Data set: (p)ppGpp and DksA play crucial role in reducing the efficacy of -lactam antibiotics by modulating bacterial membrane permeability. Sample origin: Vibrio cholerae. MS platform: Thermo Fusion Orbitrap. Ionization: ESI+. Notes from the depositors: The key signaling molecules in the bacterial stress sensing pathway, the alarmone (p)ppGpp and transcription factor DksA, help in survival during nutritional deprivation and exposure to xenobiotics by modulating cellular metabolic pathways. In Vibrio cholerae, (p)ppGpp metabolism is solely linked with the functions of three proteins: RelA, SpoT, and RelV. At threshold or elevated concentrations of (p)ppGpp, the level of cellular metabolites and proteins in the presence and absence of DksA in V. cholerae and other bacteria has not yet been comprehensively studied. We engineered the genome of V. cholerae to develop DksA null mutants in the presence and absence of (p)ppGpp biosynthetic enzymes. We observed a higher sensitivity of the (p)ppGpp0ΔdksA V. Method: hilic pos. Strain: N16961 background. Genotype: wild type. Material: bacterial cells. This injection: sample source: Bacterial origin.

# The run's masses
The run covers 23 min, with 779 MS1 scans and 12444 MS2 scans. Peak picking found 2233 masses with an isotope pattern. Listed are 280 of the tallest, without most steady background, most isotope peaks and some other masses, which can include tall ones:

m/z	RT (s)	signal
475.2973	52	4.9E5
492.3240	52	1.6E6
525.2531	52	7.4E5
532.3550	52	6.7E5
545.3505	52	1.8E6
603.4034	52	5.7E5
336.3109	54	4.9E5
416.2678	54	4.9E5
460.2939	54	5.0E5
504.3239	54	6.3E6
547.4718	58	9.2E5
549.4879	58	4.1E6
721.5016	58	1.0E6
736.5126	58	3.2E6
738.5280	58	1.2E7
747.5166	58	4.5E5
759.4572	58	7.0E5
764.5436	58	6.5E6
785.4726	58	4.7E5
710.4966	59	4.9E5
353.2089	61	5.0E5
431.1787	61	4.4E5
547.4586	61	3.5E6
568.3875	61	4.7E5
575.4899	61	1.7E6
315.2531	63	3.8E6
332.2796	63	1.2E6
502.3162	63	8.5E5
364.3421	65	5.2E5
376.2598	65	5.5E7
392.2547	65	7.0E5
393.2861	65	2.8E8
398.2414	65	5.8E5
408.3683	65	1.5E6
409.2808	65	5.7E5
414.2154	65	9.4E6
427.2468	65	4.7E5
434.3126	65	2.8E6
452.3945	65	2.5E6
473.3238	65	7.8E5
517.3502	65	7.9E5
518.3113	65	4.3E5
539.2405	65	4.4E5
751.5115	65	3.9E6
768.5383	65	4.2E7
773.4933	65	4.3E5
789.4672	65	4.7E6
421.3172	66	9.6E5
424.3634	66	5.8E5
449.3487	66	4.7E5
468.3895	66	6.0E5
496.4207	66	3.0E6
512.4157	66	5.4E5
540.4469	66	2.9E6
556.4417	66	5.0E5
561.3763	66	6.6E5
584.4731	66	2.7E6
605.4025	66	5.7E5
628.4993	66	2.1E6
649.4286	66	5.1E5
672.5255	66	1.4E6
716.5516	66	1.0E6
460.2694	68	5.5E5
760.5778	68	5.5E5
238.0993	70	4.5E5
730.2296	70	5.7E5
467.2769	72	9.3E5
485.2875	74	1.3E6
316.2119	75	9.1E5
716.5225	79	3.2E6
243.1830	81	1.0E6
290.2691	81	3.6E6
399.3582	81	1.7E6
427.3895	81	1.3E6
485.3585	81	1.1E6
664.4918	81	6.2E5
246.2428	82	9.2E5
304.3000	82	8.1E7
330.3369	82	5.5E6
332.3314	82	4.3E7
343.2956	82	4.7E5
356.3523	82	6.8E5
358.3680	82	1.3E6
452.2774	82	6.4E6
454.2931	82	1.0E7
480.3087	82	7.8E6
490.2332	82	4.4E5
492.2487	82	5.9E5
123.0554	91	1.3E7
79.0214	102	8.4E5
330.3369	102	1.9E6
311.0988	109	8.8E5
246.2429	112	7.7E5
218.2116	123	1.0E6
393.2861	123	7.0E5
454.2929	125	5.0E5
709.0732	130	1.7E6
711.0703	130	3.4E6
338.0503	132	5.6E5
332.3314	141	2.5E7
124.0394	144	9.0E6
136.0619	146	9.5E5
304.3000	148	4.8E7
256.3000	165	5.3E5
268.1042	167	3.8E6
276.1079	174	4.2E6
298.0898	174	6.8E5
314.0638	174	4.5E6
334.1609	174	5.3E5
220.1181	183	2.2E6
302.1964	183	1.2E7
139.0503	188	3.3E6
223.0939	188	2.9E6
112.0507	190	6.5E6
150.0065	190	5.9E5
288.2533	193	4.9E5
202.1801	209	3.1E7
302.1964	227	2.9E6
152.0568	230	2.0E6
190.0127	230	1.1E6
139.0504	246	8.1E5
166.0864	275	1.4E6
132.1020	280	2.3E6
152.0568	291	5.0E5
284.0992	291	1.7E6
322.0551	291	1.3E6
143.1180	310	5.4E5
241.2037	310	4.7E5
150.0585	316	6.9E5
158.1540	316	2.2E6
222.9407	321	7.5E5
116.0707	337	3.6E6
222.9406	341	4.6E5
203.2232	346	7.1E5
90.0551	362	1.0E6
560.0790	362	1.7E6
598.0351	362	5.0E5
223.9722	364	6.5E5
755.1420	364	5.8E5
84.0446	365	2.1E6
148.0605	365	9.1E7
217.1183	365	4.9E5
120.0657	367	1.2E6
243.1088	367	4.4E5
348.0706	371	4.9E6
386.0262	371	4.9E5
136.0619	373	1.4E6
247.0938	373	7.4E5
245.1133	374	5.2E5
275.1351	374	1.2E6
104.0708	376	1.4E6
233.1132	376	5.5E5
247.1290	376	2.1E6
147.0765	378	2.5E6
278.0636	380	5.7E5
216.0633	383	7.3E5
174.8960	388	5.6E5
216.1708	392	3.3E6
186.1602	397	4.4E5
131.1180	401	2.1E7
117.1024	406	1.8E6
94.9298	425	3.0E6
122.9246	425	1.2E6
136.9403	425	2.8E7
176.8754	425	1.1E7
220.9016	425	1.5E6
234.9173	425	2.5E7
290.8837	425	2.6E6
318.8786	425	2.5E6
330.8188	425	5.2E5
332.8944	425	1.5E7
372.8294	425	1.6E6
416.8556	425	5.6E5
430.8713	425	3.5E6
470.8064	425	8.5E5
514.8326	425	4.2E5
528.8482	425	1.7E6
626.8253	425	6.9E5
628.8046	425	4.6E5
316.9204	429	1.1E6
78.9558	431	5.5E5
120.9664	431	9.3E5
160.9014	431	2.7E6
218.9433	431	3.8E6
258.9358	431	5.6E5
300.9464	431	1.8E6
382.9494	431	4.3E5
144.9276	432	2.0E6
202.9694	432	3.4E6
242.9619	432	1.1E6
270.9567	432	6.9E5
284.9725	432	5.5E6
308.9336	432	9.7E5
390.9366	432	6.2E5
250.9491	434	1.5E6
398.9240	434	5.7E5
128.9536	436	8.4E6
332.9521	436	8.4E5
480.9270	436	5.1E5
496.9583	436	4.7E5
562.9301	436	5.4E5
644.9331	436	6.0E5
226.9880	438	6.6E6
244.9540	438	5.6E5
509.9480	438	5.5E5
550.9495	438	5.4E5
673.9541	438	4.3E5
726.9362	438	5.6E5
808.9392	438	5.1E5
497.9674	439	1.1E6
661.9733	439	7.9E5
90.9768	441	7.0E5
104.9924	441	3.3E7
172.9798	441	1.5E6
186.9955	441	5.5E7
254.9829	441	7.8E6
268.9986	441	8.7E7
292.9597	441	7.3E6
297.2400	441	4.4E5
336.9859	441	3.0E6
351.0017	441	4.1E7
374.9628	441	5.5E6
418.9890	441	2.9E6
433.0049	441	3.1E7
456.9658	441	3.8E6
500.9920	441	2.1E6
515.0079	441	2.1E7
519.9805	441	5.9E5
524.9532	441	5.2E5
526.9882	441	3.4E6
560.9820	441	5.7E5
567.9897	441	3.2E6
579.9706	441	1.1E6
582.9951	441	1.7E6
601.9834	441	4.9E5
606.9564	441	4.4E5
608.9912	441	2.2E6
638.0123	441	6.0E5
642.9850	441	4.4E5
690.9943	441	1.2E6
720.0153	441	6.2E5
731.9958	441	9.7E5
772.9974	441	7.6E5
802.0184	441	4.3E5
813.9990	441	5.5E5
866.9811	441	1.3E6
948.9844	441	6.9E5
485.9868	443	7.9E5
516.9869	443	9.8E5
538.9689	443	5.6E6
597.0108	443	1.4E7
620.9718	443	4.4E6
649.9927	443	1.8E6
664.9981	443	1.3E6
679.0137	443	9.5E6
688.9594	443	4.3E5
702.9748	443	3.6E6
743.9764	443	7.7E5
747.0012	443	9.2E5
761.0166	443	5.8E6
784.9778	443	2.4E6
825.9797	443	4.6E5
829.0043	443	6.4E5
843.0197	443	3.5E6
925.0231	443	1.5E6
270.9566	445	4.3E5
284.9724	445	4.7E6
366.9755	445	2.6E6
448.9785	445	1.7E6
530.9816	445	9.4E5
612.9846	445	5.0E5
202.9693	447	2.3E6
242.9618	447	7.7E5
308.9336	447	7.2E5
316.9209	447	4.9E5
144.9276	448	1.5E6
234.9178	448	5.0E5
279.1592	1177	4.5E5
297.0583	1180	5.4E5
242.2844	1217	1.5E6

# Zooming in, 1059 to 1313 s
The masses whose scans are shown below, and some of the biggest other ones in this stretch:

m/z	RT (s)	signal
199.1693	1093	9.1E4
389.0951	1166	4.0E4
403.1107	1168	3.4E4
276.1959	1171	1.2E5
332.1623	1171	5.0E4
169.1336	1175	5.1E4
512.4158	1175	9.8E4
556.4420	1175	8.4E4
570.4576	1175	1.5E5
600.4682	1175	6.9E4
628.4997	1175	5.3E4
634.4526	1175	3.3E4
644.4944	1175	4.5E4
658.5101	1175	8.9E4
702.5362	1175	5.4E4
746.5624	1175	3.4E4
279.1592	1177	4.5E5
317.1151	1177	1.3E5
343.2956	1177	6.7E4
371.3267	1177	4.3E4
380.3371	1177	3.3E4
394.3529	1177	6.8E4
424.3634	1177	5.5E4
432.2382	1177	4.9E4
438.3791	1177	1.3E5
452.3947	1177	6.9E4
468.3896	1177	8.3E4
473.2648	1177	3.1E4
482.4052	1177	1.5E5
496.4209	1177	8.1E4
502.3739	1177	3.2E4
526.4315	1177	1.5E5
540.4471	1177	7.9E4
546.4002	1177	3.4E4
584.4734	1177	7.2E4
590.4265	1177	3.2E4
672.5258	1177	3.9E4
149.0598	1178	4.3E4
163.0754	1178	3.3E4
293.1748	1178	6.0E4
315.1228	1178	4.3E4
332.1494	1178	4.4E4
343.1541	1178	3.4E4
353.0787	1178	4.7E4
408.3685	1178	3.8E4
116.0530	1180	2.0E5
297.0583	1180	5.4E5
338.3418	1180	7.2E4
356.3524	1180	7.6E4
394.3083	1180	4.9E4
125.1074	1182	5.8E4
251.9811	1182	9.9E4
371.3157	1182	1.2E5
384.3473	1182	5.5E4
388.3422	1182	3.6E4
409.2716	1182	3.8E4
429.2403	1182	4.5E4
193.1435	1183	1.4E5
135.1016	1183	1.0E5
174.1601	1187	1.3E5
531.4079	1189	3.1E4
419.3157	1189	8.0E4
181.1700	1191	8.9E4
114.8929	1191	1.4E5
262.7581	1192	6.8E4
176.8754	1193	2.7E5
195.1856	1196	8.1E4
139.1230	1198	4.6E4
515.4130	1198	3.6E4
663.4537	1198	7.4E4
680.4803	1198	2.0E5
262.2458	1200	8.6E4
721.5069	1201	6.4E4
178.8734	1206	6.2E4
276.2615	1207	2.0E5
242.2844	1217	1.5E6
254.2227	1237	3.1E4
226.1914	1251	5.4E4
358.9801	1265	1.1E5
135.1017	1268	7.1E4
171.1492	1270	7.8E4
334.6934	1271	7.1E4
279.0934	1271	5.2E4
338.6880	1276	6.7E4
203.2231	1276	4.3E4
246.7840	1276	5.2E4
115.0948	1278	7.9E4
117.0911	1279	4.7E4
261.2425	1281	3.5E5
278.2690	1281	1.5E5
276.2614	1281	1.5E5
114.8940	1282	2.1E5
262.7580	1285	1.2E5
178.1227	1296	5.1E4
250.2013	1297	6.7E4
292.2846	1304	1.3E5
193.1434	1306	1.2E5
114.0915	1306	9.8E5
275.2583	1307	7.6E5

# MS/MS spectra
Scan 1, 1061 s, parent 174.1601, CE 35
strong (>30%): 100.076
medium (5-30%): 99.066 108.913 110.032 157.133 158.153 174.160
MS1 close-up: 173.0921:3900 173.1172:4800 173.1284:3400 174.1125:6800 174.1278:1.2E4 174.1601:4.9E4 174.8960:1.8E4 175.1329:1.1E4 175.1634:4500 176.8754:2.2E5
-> Likely formula C8H19N3O ([M+H]+, ion C8H20N3O+). This scan alone may not settle the call.
Chance of each structure for C8H19N3O [M+H]+: N-[3-(3-aminopropylamino)propyl]acetamide, CC(=O)NCCCNCCCN 0.22; CC(=O)NCCCCNCCN (in silico) 0.10; 5-(3-aminopropylamino)pentanamide, NCCCNCCCCC(N)=O 0.05; other 0.63
Annotated peaks: m/z 100.076 C5H10NO+ (loss of C3H10N2); m/z 157.133 C8H17N2O+ (loss of NH3); m/z 174.160 C8H20N3O+ precursor

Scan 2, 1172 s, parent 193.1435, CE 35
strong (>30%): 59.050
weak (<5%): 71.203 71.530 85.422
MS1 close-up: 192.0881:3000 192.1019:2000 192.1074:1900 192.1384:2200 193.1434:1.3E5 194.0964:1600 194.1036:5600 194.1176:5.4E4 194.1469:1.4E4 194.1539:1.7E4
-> The ion is C9H21O4+.
Annotated peaks: m/z 59.050 C3H7O+

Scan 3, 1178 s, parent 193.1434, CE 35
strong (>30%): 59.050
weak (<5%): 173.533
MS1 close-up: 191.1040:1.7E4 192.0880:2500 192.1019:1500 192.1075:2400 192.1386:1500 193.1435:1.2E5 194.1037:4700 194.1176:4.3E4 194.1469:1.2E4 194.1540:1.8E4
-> The ion is C9H21O4+.
Annotated peaks: m/z 59.050 C3H7O+

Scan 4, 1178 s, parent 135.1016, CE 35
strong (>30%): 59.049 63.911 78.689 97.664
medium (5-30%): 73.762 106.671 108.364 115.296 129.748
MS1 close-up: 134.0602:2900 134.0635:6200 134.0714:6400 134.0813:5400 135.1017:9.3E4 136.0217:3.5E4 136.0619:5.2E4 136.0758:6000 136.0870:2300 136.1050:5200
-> The ion is C6H15O3+. This scan alone may not settle the call. Much of the strong signal is not assigned to this ion.

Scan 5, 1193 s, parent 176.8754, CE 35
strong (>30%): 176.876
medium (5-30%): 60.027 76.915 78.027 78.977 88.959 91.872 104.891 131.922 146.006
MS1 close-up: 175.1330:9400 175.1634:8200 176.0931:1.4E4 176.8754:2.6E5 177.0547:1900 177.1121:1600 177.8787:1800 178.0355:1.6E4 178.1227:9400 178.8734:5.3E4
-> Reads as inorganic or metal-containing ion.

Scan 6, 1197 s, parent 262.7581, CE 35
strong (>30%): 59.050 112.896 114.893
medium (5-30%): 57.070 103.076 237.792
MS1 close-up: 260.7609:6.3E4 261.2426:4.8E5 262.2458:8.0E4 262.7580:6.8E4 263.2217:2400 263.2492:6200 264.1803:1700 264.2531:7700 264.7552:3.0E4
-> Low-mass fragments fit 59.050 C3H7O+, 57.070 C4H9+. The spectrum may be mixed.

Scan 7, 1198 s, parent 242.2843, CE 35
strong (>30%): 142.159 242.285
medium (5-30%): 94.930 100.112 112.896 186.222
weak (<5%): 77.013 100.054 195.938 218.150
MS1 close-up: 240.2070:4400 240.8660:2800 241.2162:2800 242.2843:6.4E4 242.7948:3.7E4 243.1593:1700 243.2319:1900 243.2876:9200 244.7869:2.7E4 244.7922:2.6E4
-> The ion is C16H36N+. Class: Organonitrogen compounds. This scan alone may not settle the call.
Annotated peaks: m/z 100.112 C6H14N+; m/z 142.159 C9H20N+; m/z 186.222 C12H28N+ (loss of C4H8); m/z 242.285 C16H36N+ precursor

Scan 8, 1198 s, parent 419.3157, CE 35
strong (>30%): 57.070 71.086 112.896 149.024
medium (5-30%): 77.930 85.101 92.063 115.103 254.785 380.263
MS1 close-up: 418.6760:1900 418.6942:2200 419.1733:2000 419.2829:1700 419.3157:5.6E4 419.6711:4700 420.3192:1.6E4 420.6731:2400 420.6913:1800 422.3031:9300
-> Tentatively Diisononyl phthalate, CC(C)CCCCCCOC(=O)c1ccccc1C(=O)OCCCCCCC(C)C or a related isomer (C26H42O4, [M+H]+). Class: Benzene and substituted derivatives. This scan alone may not settle the call.
Annotated peaks: m/z 57.070 C4H9+; m/z 71.086 C5H11+; m/z 85.101 C6H13+; m/z 92.063 C7H8+•; m/z 149.024 C8H5O3+

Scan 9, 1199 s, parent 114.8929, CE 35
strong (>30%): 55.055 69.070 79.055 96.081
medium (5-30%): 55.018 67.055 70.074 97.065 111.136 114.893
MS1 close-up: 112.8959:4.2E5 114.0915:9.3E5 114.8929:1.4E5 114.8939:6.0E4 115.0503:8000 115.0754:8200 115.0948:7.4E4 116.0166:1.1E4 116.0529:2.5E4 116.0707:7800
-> Unknown. The spectrum may be mixed.

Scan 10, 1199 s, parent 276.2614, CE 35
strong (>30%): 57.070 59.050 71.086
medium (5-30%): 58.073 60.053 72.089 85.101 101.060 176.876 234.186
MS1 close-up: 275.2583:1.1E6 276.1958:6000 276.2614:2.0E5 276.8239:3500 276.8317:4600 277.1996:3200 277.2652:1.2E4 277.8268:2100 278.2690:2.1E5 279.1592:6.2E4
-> Likely formula C16H34O3 ([M+H]+, ion C16H35O3+). What was isolated is the M+1 isotope of that ion.

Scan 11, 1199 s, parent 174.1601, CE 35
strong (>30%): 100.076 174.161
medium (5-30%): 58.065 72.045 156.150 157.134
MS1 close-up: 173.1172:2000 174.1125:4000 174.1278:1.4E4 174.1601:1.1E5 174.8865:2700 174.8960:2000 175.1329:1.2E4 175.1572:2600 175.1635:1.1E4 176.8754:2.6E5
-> [M+H]+ of C8H19N3O; best candidate, uncertain: N-[3-(3-aminopropylamino)propyl]acetamide, CC(=O)NCCCNCCCN. Class: Carboxylic acids and derivatives.
Chance of each structure for C8H19N3O [M+H]+: N-[3-(3-aminopropylamino)propyl]acetamide, CC(=O)NCCCNCCCN 0.52; other 0.48
Annotated peaks: m/z 58.065 C3H8N+; m/z 72.045 C3H6NO+; m/z 100.076 C5H10NO+ (loss of C3H10N2); m/z 156.150 C8H18N3+ (loss of H2O); m/z 157.134 C8H17N2O+ (loss of NH3); m/z 174.161 C8H20N3O+ precursor

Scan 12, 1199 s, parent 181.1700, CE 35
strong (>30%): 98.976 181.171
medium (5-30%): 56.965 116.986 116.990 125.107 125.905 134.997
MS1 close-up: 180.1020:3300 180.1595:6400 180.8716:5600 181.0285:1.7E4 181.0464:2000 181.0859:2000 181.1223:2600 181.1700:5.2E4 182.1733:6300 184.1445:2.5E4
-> The ion is C11H21N2+. Another ion of the same compound would help confirm this.

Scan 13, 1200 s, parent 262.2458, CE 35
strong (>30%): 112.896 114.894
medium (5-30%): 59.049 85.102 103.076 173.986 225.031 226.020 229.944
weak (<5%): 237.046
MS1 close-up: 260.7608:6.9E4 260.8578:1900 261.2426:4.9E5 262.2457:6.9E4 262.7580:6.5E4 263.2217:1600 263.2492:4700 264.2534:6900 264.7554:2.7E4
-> The ion is C15H33O3+. What was isolated is the M+1 isotope of that ion.

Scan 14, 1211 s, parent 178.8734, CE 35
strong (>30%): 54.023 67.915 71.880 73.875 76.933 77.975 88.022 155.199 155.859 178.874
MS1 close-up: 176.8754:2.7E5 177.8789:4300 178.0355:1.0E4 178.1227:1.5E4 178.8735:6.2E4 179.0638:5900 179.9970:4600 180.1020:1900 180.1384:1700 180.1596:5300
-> Reads as inorganic or metal-containing ion.

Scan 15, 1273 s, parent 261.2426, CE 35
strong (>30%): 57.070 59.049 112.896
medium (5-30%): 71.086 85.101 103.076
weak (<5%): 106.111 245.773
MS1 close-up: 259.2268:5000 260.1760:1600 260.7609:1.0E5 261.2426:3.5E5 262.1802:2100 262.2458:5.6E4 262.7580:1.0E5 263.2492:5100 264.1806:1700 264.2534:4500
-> Likely formula C15H32O3 ([M+H]+, ion C15H33O3+). Class: Organooxygen compounds.
Chance of each structure for C15H32O3 [M+H]+: 1-[2-(2-methoxyethoxy)ethoxy]decane, CCCCCCCCCCOCCOCCOC 0.45; other 0.55
Annotated peaks: m/z 57.070 C4H9+; m/z 59.049 C3H7O+; m/z 71.086 C5H11+; m/z 85.101 C6H13+; m/z 103.076 C5H11O2+

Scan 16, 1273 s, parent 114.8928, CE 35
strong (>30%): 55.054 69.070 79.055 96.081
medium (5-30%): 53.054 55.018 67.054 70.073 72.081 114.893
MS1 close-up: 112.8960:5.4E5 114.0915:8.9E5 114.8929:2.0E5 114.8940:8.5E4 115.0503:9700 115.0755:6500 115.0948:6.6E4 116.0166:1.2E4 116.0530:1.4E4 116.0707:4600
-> No annotation.

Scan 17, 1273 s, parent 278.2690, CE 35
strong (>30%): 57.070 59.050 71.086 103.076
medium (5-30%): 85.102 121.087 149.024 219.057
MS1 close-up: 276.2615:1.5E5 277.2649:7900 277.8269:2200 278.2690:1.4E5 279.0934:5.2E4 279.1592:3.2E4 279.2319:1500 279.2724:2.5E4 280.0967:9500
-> Tentatively 1-[2-(2-methoxyethoxy)ethoxy]decane, CCCCCCCCCCOCCOCCOC or a related isomer (C15H32O3, [M+NH4]+). Class: Organooxygen compounds.
Annotated peaks: m/z 57.070 C4H9+; m/z 59.050 C3H7O+; m/z 71.086 C5H11+; m/z 85.102 C6H13+; m/z 103.076 C5H11O2+; m/z 121.087 C5H13O3+

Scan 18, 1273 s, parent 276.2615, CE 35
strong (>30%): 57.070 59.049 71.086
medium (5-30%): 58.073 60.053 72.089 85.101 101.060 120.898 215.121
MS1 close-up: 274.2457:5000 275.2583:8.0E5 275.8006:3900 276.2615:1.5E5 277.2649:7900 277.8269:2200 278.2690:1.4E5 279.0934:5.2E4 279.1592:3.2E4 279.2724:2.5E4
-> Likely formula C16H34O3 ([M+H]+, ion C16H35O3+). What was isolated is the M+1 isotope of that ion.

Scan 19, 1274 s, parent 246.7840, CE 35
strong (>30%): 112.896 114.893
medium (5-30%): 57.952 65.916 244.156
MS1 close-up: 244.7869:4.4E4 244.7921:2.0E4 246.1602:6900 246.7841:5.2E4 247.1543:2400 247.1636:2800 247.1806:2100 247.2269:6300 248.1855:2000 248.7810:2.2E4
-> Reads as inorganic or metal-containing ion. This scan alone may not settle the call.

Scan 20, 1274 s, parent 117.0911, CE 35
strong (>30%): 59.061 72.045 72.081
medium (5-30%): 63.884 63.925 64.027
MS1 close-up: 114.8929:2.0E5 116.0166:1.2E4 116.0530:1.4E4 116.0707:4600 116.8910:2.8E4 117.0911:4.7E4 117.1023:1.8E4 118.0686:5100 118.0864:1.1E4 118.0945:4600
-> Ion formula probably C6H13O2+. Much of the strong signal is not assigned to this ion. The spectrum may be mixed.

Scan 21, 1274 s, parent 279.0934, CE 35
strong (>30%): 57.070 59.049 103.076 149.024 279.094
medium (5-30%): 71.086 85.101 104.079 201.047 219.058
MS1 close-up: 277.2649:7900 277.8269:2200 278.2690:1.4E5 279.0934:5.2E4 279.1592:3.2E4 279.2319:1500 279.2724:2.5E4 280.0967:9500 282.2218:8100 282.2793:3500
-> Ion formula probably C18H16OP+. The spectrum may be mixed.

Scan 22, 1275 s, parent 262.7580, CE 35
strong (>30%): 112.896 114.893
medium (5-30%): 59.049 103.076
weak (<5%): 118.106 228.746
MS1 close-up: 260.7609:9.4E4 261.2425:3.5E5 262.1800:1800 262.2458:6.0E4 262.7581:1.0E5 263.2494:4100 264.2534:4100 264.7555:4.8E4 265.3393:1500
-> Low-mass fragments fit 59.049 C3H7O+.

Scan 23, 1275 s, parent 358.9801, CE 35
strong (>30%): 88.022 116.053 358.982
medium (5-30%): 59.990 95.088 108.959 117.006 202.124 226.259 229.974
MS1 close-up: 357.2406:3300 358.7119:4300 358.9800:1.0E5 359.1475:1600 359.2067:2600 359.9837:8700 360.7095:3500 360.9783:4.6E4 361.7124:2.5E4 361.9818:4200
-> Likely aluminium adduct ion: AlC15H8O7S+.

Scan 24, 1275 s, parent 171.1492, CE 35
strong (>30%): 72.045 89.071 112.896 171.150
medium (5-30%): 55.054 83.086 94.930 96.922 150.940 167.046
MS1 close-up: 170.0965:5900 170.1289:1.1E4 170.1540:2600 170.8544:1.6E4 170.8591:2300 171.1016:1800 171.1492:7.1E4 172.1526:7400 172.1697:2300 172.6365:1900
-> [M+H]+ of C9H18N2O; best candidate, uncertain: 3-Cyclohexyl-1,1-dimethylurea, CN(C)C(=O)NC1CCCCC1. This scan alone may not settle the call.
Chance of each structure for C9H18N2O [M+H]+: 3-Cyclohexyl-1,1-dimethylurea, CN(C)C(=O)NC1CCCCC1 0.51; other 0.49
Annotated peaks: m/z 55.054 C4H7+; m/z 72.045 C3H6NO+ (loss of C6H13N); m/z 83.086 C6H11+ (loss of C3H8N2O); m/z 89.071 C3H9N2O+ (loss of C6H10); m/z 171.150 C9H19N2O+ precursor

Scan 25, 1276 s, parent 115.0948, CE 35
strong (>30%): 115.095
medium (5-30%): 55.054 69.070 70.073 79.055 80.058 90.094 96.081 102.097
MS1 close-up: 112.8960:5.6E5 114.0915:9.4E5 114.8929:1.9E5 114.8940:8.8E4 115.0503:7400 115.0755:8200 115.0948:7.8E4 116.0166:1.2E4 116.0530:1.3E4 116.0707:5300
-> [M+H]+ of C6H11NO; best candidate, uncertain: Caprolactam, OC1=NCCCCC1. What was isolated is the M+1 isotope of that ion. The spectrum may be mixed.

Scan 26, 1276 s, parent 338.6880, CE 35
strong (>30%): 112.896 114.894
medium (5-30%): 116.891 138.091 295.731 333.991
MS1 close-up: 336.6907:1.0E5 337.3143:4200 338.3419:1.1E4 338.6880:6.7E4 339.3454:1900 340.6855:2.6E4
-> Reads as inorganic or metal-containing ion. This scan alone may not settle the call.

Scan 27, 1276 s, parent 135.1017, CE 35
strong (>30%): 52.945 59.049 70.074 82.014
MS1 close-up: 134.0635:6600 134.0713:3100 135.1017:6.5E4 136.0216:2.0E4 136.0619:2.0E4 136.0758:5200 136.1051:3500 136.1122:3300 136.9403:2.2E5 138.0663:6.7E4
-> Likely formula C6H14O3 ([M+H]+, ion C6H15O3+). Much of the strong signal is not assigned to this ion.

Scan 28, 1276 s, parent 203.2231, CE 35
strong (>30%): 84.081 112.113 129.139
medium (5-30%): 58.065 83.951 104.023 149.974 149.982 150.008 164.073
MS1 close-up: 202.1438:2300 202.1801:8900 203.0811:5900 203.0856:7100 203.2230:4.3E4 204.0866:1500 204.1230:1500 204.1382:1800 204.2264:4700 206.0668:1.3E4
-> The ion is C10H27N4+. This scan alone may not settle the call. Much of the strong signal is not assigned to this ion.

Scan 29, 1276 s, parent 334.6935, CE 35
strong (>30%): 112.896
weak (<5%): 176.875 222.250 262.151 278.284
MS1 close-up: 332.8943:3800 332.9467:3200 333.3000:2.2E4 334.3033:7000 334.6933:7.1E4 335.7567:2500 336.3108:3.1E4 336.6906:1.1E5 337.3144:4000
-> Reads as inorganic or metal-containing ion.

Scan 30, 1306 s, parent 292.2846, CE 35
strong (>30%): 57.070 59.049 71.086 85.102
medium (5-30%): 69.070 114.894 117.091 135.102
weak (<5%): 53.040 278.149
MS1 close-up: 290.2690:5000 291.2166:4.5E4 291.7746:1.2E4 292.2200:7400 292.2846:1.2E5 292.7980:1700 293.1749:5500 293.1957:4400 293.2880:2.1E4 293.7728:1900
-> Likely formula C16H34O3 ([M+NH4]+, ion C16H38NO3+).
Annotated peaks: m/z 53.040 C4H5+; m/z 57.070 C4H9+; m/z 59.049 C3H7O+; m/z 69.070 C5H9+; m/z 71.086 C5H11+; m/z 85.102 C6H13+; m/z 117.091 C6H13O2+; m/z 135.102 C6H15O3+

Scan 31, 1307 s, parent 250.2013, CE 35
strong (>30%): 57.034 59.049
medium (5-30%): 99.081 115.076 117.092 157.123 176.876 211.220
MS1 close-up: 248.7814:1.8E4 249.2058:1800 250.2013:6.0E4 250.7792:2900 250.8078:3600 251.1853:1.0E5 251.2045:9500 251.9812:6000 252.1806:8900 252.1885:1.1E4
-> Ion formula probably C12H28NO4+.
Annotated peaks: m/z 57.034 C3H5O+; m/z 59.049 C3H7O+; m/z 99.081 C6H11O+; m/z 115.076 C6H11O2+; m/z 117.092 C6H13O2+; m/z 157.123 C9H17O2+

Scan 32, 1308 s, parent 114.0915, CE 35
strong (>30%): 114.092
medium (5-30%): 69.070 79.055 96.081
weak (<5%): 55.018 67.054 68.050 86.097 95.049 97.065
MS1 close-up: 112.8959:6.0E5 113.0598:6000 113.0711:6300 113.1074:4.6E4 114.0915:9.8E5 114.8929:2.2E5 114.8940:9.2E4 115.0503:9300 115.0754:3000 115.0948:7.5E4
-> The ion is C6H12NO+.
Annotated peaks: m/z 55.018 C3H3O+ (loss of C3H9N); m/z 67.054 C5H7+ (loss of CH5NO); m/z 68.050 C4H6N+ (loss of C2H6O); m/z 69.070 C5H9+ (loss of CH3NO); m/z 79.055 C6H7+ (loss of H2O + NH3); m/z 86.097 C5H12N+ (loss of CO); m/z 96.081 C6H10N+ (loss of H2O); m/z 97.065 C6H9O+ (loss of NH3); m/z 114.092 C6H12NO+ precursor

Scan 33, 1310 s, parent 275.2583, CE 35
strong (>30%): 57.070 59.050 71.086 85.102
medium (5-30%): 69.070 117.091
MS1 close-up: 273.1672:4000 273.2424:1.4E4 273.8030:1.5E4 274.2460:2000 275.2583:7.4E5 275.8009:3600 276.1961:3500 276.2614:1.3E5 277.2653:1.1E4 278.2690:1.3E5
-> Likely formula C16H34O3 ([M+H]+, ion C16H35O3+).
Chance of each structure for C16H34O3 [M+H]+: 1-(1-decoxypropan-2-yloxy)propan-2-ol, CCCCCCCCCCOCC(C)OCC(C)O 0.11; CC(C)CCCC(C)CCOCC(C)OCC(C)O (in silico) 0.08; other 0.81
Annotated peaks: m/z 57.070 C4H9+; m/z 59.050 C3H7O+; m/z 69.070 C5H9+; m/z 71.086 C5H11+; m/z 85.102 C6H13+; m/z 117.091 C6H13O2+

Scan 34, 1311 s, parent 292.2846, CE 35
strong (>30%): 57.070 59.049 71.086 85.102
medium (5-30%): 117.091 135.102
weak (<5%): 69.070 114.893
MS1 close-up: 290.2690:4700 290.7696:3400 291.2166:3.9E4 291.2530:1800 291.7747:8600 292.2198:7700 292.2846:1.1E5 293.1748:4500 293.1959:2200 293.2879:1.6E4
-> Likely formula C16H34O3 ([M+NH4]+, ion C16H38NO3+).
Annotated peaks: m/z 57.070 C4H9+; m/z 59.049 C3H7O+; m/z 69.070 C5H9+; m/z 71.086 C5H11+; m/z 85.102 C6H13+; m/z 117.091 C6H13O2+; m/z 135.102 C6H15O3+

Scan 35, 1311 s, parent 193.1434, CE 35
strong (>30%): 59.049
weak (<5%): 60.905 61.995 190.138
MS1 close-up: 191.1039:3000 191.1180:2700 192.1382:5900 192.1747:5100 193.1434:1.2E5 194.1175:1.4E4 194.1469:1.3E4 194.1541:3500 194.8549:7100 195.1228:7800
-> The ion is C9H21O4+.
Annotated peaks: m/z 59.049 C3H7O+

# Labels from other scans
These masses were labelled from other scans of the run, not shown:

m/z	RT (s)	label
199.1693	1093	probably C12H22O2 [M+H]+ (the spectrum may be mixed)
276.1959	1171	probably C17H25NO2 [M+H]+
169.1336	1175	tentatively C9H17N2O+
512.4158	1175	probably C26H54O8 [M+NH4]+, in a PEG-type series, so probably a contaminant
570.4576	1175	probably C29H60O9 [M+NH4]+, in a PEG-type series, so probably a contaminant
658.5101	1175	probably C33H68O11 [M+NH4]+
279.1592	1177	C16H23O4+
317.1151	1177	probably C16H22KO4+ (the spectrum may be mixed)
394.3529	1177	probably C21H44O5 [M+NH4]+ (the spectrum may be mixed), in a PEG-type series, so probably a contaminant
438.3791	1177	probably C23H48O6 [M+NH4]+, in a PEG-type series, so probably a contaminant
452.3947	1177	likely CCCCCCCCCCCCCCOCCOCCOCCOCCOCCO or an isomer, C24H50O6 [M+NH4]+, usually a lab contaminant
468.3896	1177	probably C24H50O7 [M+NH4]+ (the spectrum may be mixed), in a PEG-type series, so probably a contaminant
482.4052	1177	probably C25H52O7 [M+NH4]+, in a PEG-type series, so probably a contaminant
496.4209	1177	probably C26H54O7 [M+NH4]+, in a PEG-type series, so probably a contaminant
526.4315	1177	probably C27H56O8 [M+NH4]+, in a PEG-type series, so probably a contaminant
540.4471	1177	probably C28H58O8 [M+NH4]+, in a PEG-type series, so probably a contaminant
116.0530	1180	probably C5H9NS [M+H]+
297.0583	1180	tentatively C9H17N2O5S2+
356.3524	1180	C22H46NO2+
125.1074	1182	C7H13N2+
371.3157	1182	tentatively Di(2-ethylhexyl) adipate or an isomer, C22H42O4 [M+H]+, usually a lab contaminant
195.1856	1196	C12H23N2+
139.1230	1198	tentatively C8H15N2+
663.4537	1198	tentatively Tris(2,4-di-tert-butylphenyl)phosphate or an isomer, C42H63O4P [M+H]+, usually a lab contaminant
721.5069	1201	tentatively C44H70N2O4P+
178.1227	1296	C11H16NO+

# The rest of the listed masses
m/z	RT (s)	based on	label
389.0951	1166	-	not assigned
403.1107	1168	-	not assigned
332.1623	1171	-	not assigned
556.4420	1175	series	likely an ethoxylated polymer, in a series with steps of C2H4O
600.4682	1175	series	likely an ethoxylated polymer, in a series with steps of C2H4O
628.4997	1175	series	likely an ethoxylated polymer, in a series with steps of C2H4O
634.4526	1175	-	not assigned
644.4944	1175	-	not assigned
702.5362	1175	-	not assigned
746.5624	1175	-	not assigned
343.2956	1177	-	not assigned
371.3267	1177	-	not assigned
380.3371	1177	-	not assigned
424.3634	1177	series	likely an ethoxylated polymer, in a series with steps of C2H4O
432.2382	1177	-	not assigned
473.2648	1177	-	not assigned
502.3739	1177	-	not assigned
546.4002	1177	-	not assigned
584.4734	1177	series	likely an ethoxylated polymer, in a series with steps of C2H4O
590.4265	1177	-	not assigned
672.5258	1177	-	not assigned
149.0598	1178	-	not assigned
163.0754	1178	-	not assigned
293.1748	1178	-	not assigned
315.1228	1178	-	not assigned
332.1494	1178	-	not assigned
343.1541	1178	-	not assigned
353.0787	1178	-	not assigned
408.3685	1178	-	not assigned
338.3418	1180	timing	probably [M+H-H2O]+ of the molecule that gives 356.3524 (C22H45NO2)
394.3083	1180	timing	probably [M+K]+ of the molecule that gives 356.3524 (C22H45NO2)
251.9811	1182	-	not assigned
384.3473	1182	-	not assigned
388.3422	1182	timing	probably [M+NH4]+ of the molecule that gives 371.3157 (tentatively Di(2-ethylhexyl) adipate or an isomer), usually a lab contaminant
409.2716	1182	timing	probably [M+K]+ of the molecule that gives 371.3157 (tentatively Di(2-ethylhexyl) adipate or an isomer), usually a lab contaminant
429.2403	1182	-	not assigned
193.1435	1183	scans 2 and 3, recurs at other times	C9H21O4+ (perhaps background, or a peak's tail)
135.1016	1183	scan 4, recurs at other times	probably C6H15O3+ (the spectrum may be mixed) (perhaps background, or a peak's tail)
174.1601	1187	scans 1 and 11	tentatively N-[3-(3-aminopropylamino)propyl]acetamide, C8H19N3O [M+H]+
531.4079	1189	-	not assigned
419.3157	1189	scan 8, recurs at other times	tentatively Diisononyl phthalate or an isomer, C26H42O4 [M+H]+, usually a lab contaminant (perhaps background, or a peak's tail)
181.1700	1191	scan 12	probably C11H21N2+
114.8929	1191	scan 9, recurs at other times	not assigned (perhaps background, or a peak's tail)
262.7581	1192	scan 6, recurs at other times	not assigned (perhaps background, or a peak's tail)
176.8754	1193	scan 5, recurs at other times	probably an inorganic or metal-containing ion (perhaps background, or a peak's tail)
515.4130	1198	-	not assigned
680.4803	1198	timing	probably [M+NH4]+ of the molecule that gives 663.4537 (tentatively Tris(2,4-di-tert-butylphenyl)phosphate or an isomer), usually a lab contaminant
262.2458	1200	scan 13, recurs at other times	perhaps an isotope peak of C15H33O3+ (perhaps background, or a peak's tail)
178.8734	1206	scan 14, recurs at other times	probably an inorganic or metal-containing ion (perhaps background, or a peak's tail)
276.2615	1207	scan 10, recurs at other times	perhaps an isotope peak of C16H35O3+ (perhaps background, or a peak's tail)
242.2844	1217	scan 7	probably C16H36N+
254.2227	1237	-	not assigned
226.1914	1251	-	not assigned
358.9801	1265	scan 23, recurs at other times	probably an aluminium adduct ion (perhaps background, or a peak's tail)
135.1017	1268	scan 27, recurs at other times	probably C6H14O3 [M+H]+ (the spectrum may be mixed) (perhaps background, or a peak's tail)
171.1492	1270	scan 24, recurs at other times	tentatively 3-Cyclohexyl-1,1-dimethylurea, C9H18N2O [M+H]+ (perhaps background, or a peak's tail)
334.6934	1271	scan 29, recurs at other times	probably an inorganic or metal-containing ion (perhaps background, or a peak's tail)
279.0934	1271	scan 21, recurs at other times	tentatively C18H16OP+ (the spectrum may be mixed) (perhaps background, or a peak's tail)
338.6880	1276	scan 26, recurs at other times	probably an inorganic or metal-containing ion (perhaps background, or a peak's tail)
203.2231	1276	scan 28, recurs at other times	probably C10H27N4+ (the spectrum may be mixed) (perhaps background, or a peak's tail)
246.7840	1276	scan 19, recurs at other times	probably an inorganic or metal-containing ion (perhaps background, or a peak's tail)
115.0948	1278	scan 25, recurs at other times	perhaps an isotope peak of C6H12NO+ (perhaps background, or a peak's tail)
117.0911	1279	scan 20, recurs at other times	tentatively C6H13O2+ (the spectrum may be mixed) (perhaps background, or a peak's tail)
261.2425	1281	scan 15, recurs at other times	probably C15H32O3 [M+H]+ (perhaps background, or a peak's tail)
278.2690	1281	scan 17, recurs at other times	tentatively 1-[2-(2-methoxyethoxy)ethoxy]decane or an isomer, C15H32O3 [M+NH4]+, usually a lab contaminant (perhaps background, or a peak's tail)
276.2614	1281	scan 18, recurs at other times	perhaps an isotope peak of C16H35O3+ (perhaps background, or a peak's tail)
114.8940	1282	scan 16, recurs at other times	not assigned (perhaps background, or a peak's tail)
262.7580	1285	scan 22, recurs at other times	not assigned (perhaps background, or a peak's tail)
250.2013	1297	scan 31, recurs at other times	tentatively C12H28NO4+ (perhaps background, or a peak's tail)
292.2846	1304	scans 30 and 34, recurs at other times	probably C16H34O3 [M+NH4]+ (perhaps background, or a peak's tail)
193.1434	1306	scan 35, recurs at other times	C9H21O4+ (perhaps background, or a peak's tail)
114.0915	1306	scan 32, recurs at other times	C6H12NO+ (perhaps background, or a peak's tail)
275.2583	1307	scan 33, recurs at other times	probably C16H34O3 [M+H]+ (perhaps background, or a peak's tail)

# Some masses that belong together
- At 1180 s, 3 masses probably come from one molecule, C22H45NO2: 356.3524 [M+H]+, 394.3083 [M+K]+ and 338.3418 [M+H-H2O]+.
- At 1182 s, 3 masses probably come from one molecule, tentatively Di(2-ethylhexyl) adipate or an isomer (C22H42O4), usually a lab contaminant: 371.3157 [M+H]+, 388.3422 [M+NH4]+ and 409.2716 [M+K]+.
- At 1198 s, 2 masses probably come from one molecule, tentatively Tris(2,4-di-tert-butylphenyl)phosphate or an isomer (C42H63O4P), usually a lab contaminant: 663.4537 [M+H]+ and 680.4803 [M+NH4]+.